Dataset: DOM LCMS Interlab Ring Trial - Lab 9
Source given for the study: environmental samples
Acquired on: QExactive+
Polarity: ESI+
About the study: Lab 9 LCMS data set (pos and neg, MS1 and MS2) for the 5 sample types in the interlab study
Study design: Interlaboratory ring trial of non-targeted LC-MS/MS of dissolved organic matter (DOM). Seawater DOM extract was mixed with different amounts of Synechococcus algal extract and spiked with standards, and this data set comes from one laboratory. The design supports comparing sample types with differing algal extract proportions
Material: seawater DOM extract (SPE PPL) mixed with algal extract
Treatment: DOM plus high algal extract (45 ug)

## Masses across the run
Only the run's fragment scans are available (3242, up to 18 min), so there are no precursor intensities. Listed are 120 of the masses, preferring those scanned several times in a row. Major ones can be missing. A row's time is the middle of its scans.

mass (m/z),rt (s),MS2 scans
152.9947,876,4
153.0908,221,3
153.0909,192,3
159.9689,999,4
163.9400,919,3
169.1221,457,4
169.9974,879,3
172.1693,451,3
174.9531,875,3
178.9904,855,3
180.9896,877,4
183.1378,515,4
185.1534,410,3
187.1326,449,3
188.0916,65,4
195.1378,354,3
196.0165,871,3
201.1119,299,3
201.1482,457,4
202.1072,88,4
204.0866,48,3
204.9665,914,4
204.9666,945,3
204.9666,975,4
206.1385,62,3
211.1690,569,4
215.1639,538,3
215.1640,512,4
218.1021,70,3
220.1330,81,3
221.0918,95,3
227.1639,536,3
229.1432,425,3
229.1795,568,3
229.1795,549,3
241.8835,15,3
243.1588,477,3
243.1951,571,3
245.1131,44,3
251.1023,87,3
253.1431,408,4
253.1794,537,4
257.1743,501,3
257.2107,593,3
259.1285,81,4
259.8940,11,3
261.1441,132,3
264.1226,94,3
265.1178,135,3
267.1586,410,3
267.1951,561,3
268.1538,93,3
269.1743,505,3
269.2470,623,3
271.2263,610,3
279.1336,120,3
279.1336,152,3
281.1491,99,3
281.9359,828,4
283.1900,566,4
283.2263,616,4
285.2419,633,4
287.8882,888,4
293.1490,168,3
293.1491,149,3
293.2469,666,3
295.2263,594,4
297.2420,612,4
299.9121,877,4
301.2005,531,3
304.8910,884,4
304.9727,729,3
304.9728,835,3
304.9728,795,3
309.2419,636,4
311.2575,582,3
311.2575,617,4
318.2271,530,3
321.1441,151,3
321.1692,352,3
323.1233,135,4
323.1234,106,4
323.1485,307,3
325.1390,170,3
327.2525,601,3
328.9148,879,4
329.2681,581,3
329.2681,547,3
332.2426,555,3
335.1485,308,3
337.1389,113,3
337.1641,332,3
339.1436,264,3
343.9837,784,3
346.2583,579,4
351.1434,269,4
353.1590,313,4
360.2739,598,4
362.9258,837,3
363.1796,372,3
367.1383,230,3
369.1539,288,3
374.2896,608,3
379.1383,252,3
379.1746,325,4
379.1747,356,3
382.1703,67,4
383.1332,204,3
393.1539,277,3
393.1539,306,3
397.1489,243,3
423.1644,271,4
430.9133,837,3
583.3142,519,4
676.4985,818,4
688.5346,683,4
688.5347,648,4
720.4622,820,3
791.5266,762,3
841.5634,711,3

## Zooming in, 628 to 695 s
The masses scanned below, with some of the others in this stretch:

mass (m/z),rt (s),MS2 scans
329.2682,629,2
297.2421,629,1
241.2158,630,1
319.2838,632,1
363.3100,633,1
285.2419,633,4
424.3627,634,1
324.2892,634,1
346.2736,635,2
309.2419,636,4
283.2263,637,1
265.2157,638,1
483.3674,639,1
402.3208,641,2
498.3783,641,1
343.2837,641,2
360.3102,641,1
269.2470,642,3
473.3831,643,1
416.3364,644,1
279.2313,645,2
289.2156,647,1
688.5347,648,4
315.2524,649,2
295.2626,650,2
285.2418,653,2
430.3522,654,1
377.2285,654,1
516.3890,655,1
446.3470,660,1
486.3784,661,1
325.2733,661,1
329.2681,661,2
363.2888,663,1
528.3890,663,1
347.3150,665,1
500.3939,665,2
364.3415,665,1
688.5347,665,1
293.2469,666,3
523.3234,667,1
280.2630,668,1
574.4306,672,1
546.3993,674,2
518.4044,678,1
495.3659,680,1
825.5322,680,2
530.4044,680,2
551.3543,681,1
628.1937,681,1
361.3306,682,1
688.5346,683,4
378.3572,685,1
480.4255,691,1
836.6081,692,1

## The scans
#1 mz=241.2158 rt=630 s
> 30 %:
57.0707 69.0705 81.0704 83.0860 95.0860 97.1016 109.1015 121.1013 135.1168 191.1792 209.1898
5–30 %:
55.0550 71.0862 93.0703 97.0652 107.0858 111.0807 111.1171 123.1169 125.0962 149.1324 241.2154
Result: Likely formula C15H28O2 ([M+H]+, ion C15H29O2+). Class: Fatty Acyls.
Fragment ions:
  55.0550 = C4H7+
  57.0707 = C4H9+
  69.0705 = C5H9+
  71.0862 = C5H11+
  81.0704 = C6H9+
  83.0860 = C6H11+
  93.0703 = C7H9+
  95.0860 = C7H11+
  97.0652 = C6H9O+
  97.1016 = C7H13+
  107.0858 = C8H11+
  109.1015 = C8H13+
  111.0807 = C7H11O+
  111.1171 = C8H15+
  121.1013 = C9H13+
  123.1169 = C9H15+
  125.0962 = C8H13O+
  191.1792 = C14H23+
  209.1898 = C14H25O+
  241.2154 = C15H29O2+ (precursor)

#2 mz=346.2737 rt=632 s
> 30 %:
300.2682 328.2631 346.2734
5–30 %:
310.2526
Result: Ion formula C22H36NO2+; adduct and structure open.

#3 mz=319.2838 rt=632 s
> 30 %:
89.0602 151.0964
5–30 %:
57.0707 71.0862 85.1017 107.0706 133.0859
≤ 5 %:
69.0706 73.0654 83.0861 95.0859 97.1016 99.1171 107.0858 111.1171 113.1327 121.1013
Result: [M+H]+, C18H38O4, CCCCCCCCCCCCOCCOCCOCCO, Triethylene Glycol Monododecyl Ether [level 2] The spectrum does not place double bonds or branches.
Fragment ions:
  57.0707 = C4H9+
  71.0862 = C5H11+
  73.0654 = C4H9O+
  85.1017 = C6H13+
  97.1016 = C7H13+
  99.1171 = C7H15+
  107.0706 = C4H11O3+
  151.0964 = C6H15O4+

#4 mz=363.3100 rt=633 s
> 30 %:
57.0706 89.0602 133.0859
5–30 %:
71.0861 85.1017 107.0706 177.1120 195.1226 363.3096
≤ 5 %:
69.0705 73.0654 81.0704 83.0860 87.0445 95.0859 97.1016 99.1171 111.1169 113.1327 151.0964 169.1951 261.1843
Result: Neutral formula C20H42O5 ([M+H]+); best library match 3,6,9,12-Tetraoxatetracosan-1-ol, SMILES CCCCCCCCCCCCOCCOCCOCCOCCO. The spectrum does not place double bonds or branches.
Fragment ions:
  57.0706 = C4H9+
  69.0705 = C5H9+
  71.0861 = C5H11+
  73.0654 = C4H9O+
  83.0860 = C6H11+
  85.1017 = C6H13+
  87.0445 = C4H7O2+
  97.1016 = C7H13+
  99.1171 = C7H15+
  107.0706 = C4H11O3+
  111.1169 = C8H15+
  113.1327 = C8H17+
  151.0964 = C6H15O4+
  169.1951 = C12H25+
  195.1226 = C8H19O5+
  363.3096 = C20H43O5+ (precursor)

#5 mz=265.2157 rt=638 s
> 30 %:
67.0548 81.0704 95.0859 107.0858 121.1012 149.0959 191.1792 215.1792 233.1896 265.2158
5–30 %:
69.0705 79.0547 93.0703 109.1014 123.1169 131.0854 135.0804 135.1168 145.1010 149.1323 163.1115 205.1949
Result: Ion formula C17H29O2+; adduct and structure open.
Fragment ions:
  67.0548 = C5H7+
  69.0705 = C5H9+
  79.0547 = C6H7+
  81.0704 = C6H9+
  93.0703 = C7H9+
  95.0859 = C7H11+
  107.0858 = C8H11+
  109.1014 = C8H13+
  121.1012 = C9H13+
  123.1169 = C9H15+
  131.0854 = C10H11+
  135.0804 = C9H11O+
  135.1168 = C10H15+
  145.1010 = C11H13+
  149.0959 = C10H13O+
  149.1323 = C11H17+
  163.1115 = C11H15O+
  191.1792 = C14H23+
  205.1949 = C15H25+
  215.1792 = C16H23+
  233.1896 = C16H25O+
  265.2158 = C17H29O2+ (precursor)

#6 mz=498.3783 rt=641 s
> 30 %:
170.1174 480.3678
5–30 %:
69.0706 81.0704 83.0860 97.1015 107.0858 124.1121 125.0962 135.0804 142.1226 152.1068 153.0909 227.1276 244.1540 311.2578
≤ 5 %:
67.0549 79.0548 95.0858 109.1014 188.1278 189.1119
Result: Likely formula C28H51NO6 ([M+H]+, ion C28H52NO6+). Class: Glycerolipids.
Fragment ions:
  67.0549 = C5H7+
  69.0706 = C5H9+
  81.0704 = C6H9+
  83.0860 = C6H11+
  95.0858 = C7H11+
  97.1015 = C7H13+
  107.0858 = C8H11+
  109.1014 = C8H13+
  124.1121 = C8H14N+
  125.0962 = C8H13O+
  135.0804 = C9H11O+
  142.1226 = C8H16NO+
  152.1068 = C9H14NO+
  153.0909 = C9H13O2+
  170.1174 = C9H16NO2+
  227.1276 = C12H19O4+
  244.1540 = C12H22NO4+
Ranked candidates for C28H51NO6 [M+H]+:
  CCCCCCC=CCCCCCCCC(=O)OC(CO)COC(=O)CCCCCCCC(N)=O (in silico): 9%
  CCCCCCC=CCCCCCCCC(=O)OCC(O)COC(=O)CCCCCCCC(N)=O (in silico): 4%
  none of these: 87%

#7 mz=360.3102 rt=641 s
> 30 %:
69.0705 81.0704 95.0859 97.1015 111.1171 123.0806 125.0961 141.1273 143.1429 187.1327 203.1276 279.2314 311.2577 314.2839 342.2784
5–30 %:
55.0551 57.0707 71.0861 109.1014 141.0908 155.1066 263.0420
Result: Likely formula C20H38O4 ([M+NH4]+, ion C20H42NO4+).
Fragment ions:
  55.0551 = C4H7+
  57.0707 = C4H9+
  69.0705 = C5H9+
  71.0861 = C5H11+
  81.0704 = C6H9+
  95.0859 = C7H11+
  97.1015 = C7H13+
  109.1014 = C8H13+
  111.1171 = C8H15+
  123.0806 = C8H11O+
  125.0961 = C8H13O+
  141.0908 = C8H13O2+
  141.1273 = C9H17O+
  143.1429 = C9H19O+
  155.1066 = C9H15O2+
  187.1327 = C10H19O3+
  203.1276 = C10H19O4+

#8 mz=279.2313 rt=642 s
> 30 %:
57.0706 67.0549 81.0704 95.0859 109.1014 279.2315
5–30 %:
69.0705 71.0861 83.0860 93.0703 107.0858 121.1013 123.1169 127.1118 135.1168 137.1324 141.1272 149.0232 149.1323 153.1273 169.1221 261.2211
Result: Ion formula C18H31O2+; adduct and structure open. Class: Fatty Acyls.
Fragment ions:
  57.0706 = C4H9+
  67.0549 = C5H7+
  69.0705 = C5H9+
  71.0861 = C5H11+
  81.0704 = C6H9+
  83.0860 = C6H11+
  93.0703 = C7H9+
  95.0859 = C7H11+
  107.0858 = C8H11+
  109.1014 = C8H13+
  121.1013 = C9H13+
  123.1169 = C9H15+
  127.1118 = C8H15O+
  135.1168 = C10H15+
  137.1324 = C10H17+
  141.1272 = C9H17O+
  149.1323 = C11H17+
  153.1273 = C10H17O+
  169.1221 = C10H17O2+
  261.2211 = C18H29O+
  279.2315 = C18H31O2+ (precursor)

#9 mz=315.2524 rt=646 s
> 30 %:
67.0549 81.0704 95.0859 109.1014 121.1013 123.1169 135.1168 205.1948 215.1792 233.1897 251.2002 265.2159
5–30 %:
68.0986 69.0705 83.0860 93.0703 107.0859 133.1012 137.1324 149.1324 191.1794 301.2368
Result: Likely formula C18H34O4 ([M+H]+, ion C18H35O4+).
Fragment ions:
  67.0549 = C5H7+
  69.0705 = C5H9+
  81.0704 = C6H9+
  83.0860 = C6H11+
  93.0703 = C7H9+
  95.0859 = C7H11+
  107.0859 = C8H11+
  109.1014 = C8H13+
  121.1013 = C9H13+
  123.1169 = C9H15+
  133.1012 = C10H13+
  135.1168 = C10H15+
  137.1324 = C10H17+
  149.1324 = C11H17+
  205.1948 = C15H25+
  215.1792 = C16H23+
  233.1897 = C16H25O+
  251.2002 = C16H27O2+
  265.2159 = C17H29O2+

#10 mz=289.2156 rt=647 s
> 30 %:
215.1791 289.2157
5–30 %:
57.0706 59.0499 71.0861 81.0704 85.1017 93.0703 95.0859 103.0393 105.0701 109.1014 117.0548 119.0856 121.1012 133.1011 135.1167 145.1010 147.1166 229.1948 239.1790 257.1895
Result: Ion formula C19H29O2+; adduct and structure open.
Fragment ions:
  57.0706 = C4H9+
  59.0499 = C3H7O+
  71.0861 = C5H11+
  81.0704 = C6H9+
  85.1017 = C6H13+
  93.0703 = C7H9+
  95.0859 = C7H11+
  105.0701 = C8H9+
  109.1014 = C8H13+
  119.0856 = C9H11+
  121.1012 = C9H13+
  133.1011 = C10H13+
  135.1167 = C10H15+
  145.1010 = C11H13+
  147.1166 = C11H15+
  215.1791 = C16H23+
  229.1948 = C17H25+
  239.1790 = C18H23+
  289.2157 = C19H29O2+ (precursor)

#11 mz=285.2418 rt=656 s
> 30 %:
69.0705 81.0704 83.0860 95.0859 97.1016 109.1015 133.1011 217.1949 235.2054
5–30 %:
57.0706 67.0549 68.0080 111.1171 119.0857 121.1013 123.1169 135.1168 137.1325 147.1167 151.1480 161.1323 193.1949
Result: Ion formula C17H33O3+; adduct and structure open.
Fragment ions:
  57.0706 = C4H9+
  67.0549 = C5H7+
  69.0705 = C5H9+
  81.0704 = C6H9+
  83.0860 = C6H11+
  95.0859 = C7H11+
  97.1016 = C7H13+
  109.1015 = C8H13+
  111.1171 = C8H15+
  119.0857 = C9H11+
  121.1013 = C9H13+
  123.1169 = C9H15+
  133.1011 = C10H13+
  135.1168 = C10H15+
  137.1325 = C10H17+
  147.1167 = C11H15+
  151.1480 = C11H19+
  193.1949 = C14H25+
  217.1949 = C16H25+
  235.2054 = C16H27O+

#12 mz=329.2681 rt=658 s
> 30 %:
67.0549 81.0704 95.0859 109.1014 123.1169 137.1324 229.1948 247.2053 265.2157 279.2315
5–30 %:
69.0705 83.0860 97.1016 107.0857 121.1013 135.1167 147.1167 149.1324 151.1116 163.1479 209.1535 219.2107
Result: Likely formula C19H36O4 ([M+H]+, ion C19H37O4+).
Fragment ions:
  67.0549 = C5H7+
  69.0705 = C5H9+
  81.0704 = C6H9+
  83.0860 = C6H11+
  95.0859 = C7H11+
  97.1016 = C7H13+
  107.0857 = C8H11+
  109.1014 = C8H13+
  121.1013 = C9H13+
  123.1169 = C9H15+
  135.1167 = C10H15+
  137.1324 = C10H17+
  147.1167 = C11H15+
  149.1324 = C11H17+
  151.1116 = C10H15O+
  163.1479 = C12H19+
  219.2107 = C16H27+
  229.1948 = C17H25+
  247.2053 = C17H27O+
  279.2315 = C18H31O2+

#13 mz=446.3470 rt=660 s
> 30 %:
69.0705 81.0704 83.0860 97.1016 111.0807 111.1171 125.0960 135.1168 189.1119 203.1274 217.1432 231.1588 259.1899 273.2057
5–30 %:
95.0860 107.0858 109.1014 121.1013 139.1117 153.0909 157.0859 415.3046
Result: Likely formula C24H44O6 ([M+NH4]+, ion C24H48NO6+). Class: Fatty Acyls.
Fragment ions:
  69.0705 = C5H9+
  81.0704 = C6H9+
  83.0860 = C6H11+
  95.0860 = C7H11+
  97.1016 = C7H13+
  107.0858 = C8H11+
  109.1014 = C8H13+
  111.0807 = C7H11O+
  111.1171 = C8H15+
  121.1013 = C9H13+
  125.0960 = C8H13O+
  135.1168 = C10H15+
  139.1117 = C9H15O+
  153.0909 = C9H13O2+
  157.0859 = C8H13O3+
  189.1119 = C9H17O4+
  203.1274 = C10H19O4+
  217.1432 = C11H21O4+
  231.1588 = C12H23O4+
  273.2057 = C15H29O4+
Ranked candidates for C24H44O6 [M+NH4]+:
  O=C(O)CCCCCCCCCCCCCOC(=O)CCCCCCCCC(=O)O (in silico): 12%
  none of these: 88%

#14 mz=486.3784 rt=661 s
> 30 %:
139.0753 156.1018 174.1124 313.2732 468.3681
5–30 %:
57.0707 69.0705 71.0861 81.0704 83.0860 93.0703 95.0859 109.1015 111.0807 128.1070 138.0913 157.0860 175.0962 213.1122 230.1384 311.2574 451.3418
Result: Likely formula C27H51NO6 ([M+H]+, ion C27H52NO6+). Class: Glycerolipids.
Fragment ions:
  57.0707 = C4H9+
  69.0705 = C5H9+
  71.0861 = C5H11+
  81.0704 = C6H9+
  83.0860 = C6H11+
  93.0703 = C7H9+
  95.0859 = C7H11+
  109.1015 = C8H13+
  111.0807 = C7H11O+
  128.1070 = C7H14NO+
  138.0913 = C8H12NO+
  139.0753 = C8H11O2+
  156.1018 = C8H14NO2+
  157.0860 = C8H13O3+
  174.1124 = C8H16NO3+
  175.0962 = C8H15O4+
  213.1122 = C11H17O4+
  230.1384 = C11H20NO4+
  451.3418 = C27H47O5+
  468.3681 = C27H50NO5+

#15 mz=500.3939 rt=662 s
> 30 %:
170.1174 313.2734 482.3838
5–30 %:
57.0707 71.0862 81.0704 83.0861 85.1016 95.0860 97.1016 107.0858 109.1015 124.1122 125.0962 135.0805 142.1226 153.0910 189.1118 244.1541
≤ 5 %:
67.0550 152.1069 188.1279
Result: Likely formula C28H53NO6 ([M+H]+, ion C28H54NO6+). Class: Glycerolipids.
Fragment ions:
  57.0707 = C4H9+
  67.0550 = C5H7+
  71.0862 = C5H11+
  81.0704 = C6H9+
  83.0861 = C6H11+
  85.1016 = C6H13+
  95.0860 = C7H11+
  97.1016 = C7H13+
  107.0858 = C8H11+
  109.1015 = C8H13+
  124.1122 = C8H14N+
  125.0962 = C8H13O+
  135.0805 = C9H11O+
  142.1226 = C8H16NO+
  152.1069 = C9H14NO+
  153.0910 = C9H13O2+
  170.1174 = C9H16NO2+
  188.1279 = C9H18NO3+
  189.1118 = C9H17O4+
  244.1541 = C12H22NO4+
  313.2734 = C19H37O3+
  482.3838 = C28H52NO5+

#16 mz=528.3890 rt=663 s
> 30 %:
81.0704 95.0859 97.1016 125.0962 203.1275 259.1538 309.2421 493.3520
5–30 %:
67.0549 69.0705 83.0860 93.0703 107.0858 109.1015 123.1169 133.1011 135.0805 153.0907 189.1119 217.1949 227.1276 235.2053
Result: Likely formula C29H50O7 ([M+NH4]+, ion C29H54NO7+).
Fragment ions:
  67.0549 = C5H7+
  69.0705 = C5H9+
  81.0704 = C6H9+
  83.0860 = C6H11+
  93.0703 = C7H9+
  95.0859 = C7H11+
  97.1016 = C7H13+
  107.0858 = C8H11+
  109.1015 = C8H13+
  123.1169 = C9H15+
  125.0962 = C8H13O+
  133.1011 = C10H13+
  135.0805 = C9H11O+
  153.0907 = C9H13O2+
  189.1119 = C9H17O4+
  203.1275 = C10H19O4+
  217.1949 = C16H25+
  227.1276 = C12H19O4+
  235.2053 = C16H27O+
  259.1538 = C13H23O5+
  493.3520 = C29H49O6+
Ranked candidates for C29H50O7 [M+NH4]+:
  CCCC=CCC=CCCCCCCCC(=O)OC(CO)COC(=O)CCCCCCCC(=O)OC (in silico): 10%
  CCCC=CCC=CCCCCCCCC(=O)OCC(CO)OC(=O)CCCCCCCC(=O)OC (in silico): 3%
  none of these: 87%

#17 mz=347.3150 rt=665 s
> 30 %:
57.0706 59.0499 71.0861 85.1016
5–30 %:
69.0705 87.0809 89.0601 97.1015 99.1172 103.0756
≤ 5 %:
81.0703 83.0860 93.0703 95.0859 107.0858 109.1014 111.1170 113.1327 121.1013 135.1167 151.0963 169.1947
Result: Likely formula C20H42O4 ([M+H]+, ion C20H43O4+). Class: Organooxygen compounds.
Fragment ions:
  57.0706 = C4H9+
  59.0499 = C3H7O+
  69.0705 = C5H9+
  71.0861 = C5H11+
  83.0860 = C6H11+
  85.1016 = C6H13+
  87.0809 = C5H11O+
  95.0859 = C7H11+
  97.1015 = C7H13+
  99.1172 = C7H15+
  103.0756 = C5H11O2+
  151.0963 = C6H15O4+

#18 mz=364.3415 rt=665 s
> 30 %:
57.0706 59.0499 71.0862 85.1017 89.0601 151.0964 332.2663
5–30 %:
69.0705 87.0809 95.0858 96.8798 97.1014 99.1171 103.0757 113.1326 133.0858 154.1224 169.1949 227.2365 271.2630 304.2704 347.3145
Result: Comes out with scan 17, and the two masses fit one molecule, C20H42O4, as [M+H]+ there and [M+NH4]+ here. [M+NH4]+ of C20H42O4; a weak lead is 2-[2-(2-tetradecoxyethoxy)ethoxy]ethanol, CCCCCCCCCCCCCCOCCOCCOCCO or something close to it. Class: Organooxygen compounds.
Fragment ions:
  57.0706 = C4H9+
  59.0499 = C3H7O+
  69.0705 = C5H9+
  71.0862 = C5H11+
  85.1017 = C6H13+
  87.0809 = C5H11O+
  95.0858 = C7H11+
  97.1014 = C7H13+
  99.1171 = C7H15+
  103.0757 = C5H11O2+
  113.1326 = C8H17+
  151.0964 = C6H15O4+
  154.1224 = C9H16NO+
  169.1949 = C12H25+
  271.2630 = C17H35O2+

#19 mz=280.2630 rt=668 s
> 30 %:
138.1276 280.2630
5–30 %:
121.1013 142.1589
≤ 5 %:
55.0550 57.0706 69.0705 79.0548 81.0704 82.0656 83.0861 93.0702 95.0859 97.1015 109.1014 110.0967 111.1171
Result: Ion formula C18H34NO+; adduct and structure open.
Fragment ions:
  95.0859 = C7H11+
  121.1013 = C9H13+
  138.1276 = C9H16N+
  142.1589 = C9H20N+
  280.2630 = C18H34NO+ (precursor)

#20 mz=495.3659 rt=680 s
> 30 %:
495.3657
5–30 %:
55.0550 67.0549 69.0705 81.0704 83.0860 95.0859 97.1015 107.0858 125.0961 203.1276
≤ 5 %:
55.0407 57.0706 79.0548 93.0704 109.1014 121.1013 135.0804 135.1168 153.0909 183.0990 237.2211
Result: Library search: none. No confident formula. By mass alone: 135.1168 C10H15+, 135.0804 C9H11O+, 125.0961 C8H13O+, 121.1013 C9H13+, 109.1014 C8H13+, 107.0858 C8H11+, 97.1015 C7H13+, 95.0859 C7H11+, 93.0704 C7H9+, 83.0860 C6H11+, 81.0704 C6H9+, 79.0548 C6H7+.

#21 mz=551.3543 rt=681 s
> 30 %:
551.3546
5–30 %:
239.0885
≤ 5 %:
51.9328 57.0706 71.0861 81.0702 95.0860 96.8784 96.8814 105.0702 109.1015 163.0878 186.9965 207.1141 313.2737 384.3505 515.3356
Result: Ion formula C29H52NaO8+; adduct and structure open. This ion alone may not settle the call.

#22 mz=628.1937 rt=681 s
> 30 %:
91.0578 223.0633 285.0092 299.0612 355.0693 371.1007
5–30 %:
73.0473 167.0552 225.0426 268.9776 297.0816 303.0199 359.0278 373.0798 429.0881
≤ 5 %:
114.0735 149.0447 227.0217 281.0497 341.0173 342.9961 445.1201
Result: Reads as siloxane background ion.

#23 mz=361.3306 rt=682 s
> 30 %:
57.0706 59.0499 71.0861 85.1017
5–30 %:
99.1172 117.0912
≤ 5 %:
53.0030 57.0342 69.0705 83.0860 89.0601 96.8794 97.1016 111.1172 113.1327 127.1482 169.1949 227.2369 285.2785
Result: [M+H]+ of C21H44O4; a weak lead is 1-[1-(1-dodecoxypropan-2-yloxy)propan-2-yloxy]propan-2-ol, CCCCCCCCCCCCOCC(C)OCC(C)OCC(C)O or something close to it. Class: Organooxygen compounds.
Fragment ions:
  57.0706 = C4H9+
  59.0499 = C3H7O+
  71.0861 = C5H11+
  85.1017 = C6H13+
  99.1172 = C7H15+
  117.0912 = C6H13O2+

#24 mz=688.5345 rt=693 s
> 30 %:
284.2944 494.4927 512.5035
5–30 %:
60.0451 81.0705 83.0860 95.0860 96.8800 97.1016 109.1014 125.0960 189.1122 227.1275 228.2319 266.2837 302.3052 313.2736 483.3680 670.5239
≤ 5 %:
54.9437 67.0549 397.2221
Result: Ion formula C38H74NO9+; adduct and structure open. Class: Sphingolipids.
Fragment ions:
  60.0451 = C2H6NO+
  67.0549 = C5H7+
  81.0705 = C6H9+
  83.0860 = C6H11+
  95.0860 = C7H11+
  97.1016 = C7H13+
  109.1014 = C8H13+
  125.0960 = C8H13O+
  189.1122 = C9H17O4+
  227.1275 = C12H19O4+
  228.2319 = C14H30NO+
  284.2944 = C18H38NO+
  302.3052 = C18H40NO2+
  313.2736 = C19H37O3+
  483.3680 = C28H51O6+
  512.5035 = C32H66NO3+

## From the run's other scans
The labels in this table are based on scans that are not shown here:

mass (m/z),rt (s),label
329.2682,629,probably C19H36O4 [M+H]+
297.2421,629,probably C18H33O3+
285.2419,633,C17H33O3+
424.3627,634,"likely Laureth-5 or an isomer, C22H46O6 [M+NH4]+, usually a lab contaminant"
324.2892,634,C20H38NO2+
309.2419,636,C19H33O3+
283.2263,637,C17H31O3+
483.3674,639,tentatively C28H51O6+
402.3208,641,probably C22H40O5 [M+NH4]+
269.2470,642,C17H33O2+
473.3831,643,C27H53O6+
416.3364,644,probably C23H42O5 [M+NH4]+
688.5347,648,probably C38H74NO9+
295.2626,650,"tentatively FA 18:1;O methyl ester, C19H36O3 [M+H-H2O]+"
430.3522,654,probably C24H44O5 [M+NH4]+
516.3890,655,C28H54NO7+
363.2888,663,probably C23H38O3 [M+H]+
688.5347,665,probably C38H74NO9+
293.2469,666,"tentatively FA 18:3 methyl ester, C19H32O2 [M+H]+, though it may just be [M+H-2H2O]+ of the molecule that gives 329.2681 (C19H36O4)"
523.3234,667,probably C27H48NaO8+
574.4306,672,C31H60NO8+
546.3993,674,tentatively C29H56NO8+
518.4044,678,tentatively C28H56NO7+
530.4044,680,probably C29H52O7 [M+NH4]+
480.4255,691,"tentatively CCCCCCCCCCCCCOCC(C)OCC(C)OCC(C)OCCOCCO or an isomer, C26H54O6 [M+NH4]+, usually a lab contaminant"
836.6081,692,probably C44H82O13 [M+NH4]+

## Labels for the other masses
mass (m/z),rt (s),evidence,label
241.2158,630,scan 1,probably C15H28O2 [M+H]+
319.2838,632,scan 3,"putatively Triethylene Glycol Monododecyl Ether or an isomer, C18H38O4 [M+H]+, usually a lab contaminant"
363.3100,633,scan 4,"putatively 3,6,9,12-Tetraoxatetracosan-1-ol or an isomer, C20H42O5 [M+H]+, usually a lab contaminant"
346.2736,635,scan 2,probably C22H36NO2+
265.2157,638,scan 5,C17H29O2+
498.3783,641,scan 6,probably C28H51NO6 [M+H]+
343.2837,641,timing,probably [M+H]+ of the molecule that gives 360.3102 (C20H38O4)
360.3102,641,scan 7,probably C20H38O4 [M+NH4]+
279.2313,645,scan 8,C18H31O2+
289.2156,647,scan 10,C19H29O2+
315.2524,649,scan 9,probably C18H34O4 [M+H]+
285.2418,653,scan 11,C17H33O3+
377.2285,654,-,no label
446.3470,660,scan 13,probably C24H44O6 [M+NH4]+
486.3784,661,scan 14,probably C27H51NO6 [M+H]+
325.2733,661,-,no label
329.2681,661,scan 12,probably C19H36O4 [M+H]+
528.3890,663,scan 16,probably C29H50O7 [M+NH4]+
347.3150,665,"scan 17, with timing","probably [M+H]+ of the molecule that gives 364.3415 (tentatively 2-[2-(2-tetradecoxyethoxy)ethoxy]ethanol or an isomer), usually a lab contaminant"
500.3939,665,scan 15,probably C28H53NO6 [M+H]+
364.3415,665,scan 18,"tentatively 2-[2-(2-tetradecoxyethoxy)ethoxy]ethanol or an isomer, C20H42O4 [M+NH4]+, usually a lab contaminant"
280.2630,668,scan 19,C18H34NO+
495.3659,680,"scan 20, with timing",probably [M+H-H2O]+ of the molecule that gives 530.4044 (C29H52O7)
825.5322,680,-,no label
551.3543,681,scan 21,probably C29H52NaO8+
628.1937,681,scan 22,probably a siloxane background ion
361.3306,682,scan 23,"tentatively 1-[1-(1-dodecoxypropan-2-yloxy)propan-2-yloxy]propan-2-ol or an isomer, C21H44O4 [M+H]+, usually a lab contaminant"
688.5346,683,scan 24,C38H74NO9+
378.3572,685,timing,"probably [M+NH4]+ of the molecule that gives 361.3306 (C21H44O4), usually a lab contaminant"

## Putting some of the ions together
- At 641 s, 2 masses probably come from one molecule, C20H38O4: 360.3102 [M+NH4]+ and 343.2837 [M+H]+.
- At 665 s, 2 masses probably come from one molecule, tentatively 2-[2-(2-tetradecoxyethoxy)ethoxy]ethanol or an isomer (C20H42O4), usually a lab contaminant: 364.3415 [M+NH4]+ and 347.3150 [M+H]+.
- At 680 s, 2 masses probably come from one molecule, C29H52O7: 530.4044 [M+NH4]+ and 495.3659 [M+H-H2O]+.
- At 682 s, 2 masses probably come from one molecule, tentatively 1-[1-(1-dodecoxypropan-2-yloxy)propan-2-yloxy]propan-2-ol or an isomer (C21H44O4), usually a lab contaminant: 361.3306 [M+H]+ and 378.3572 [M+NH4]+.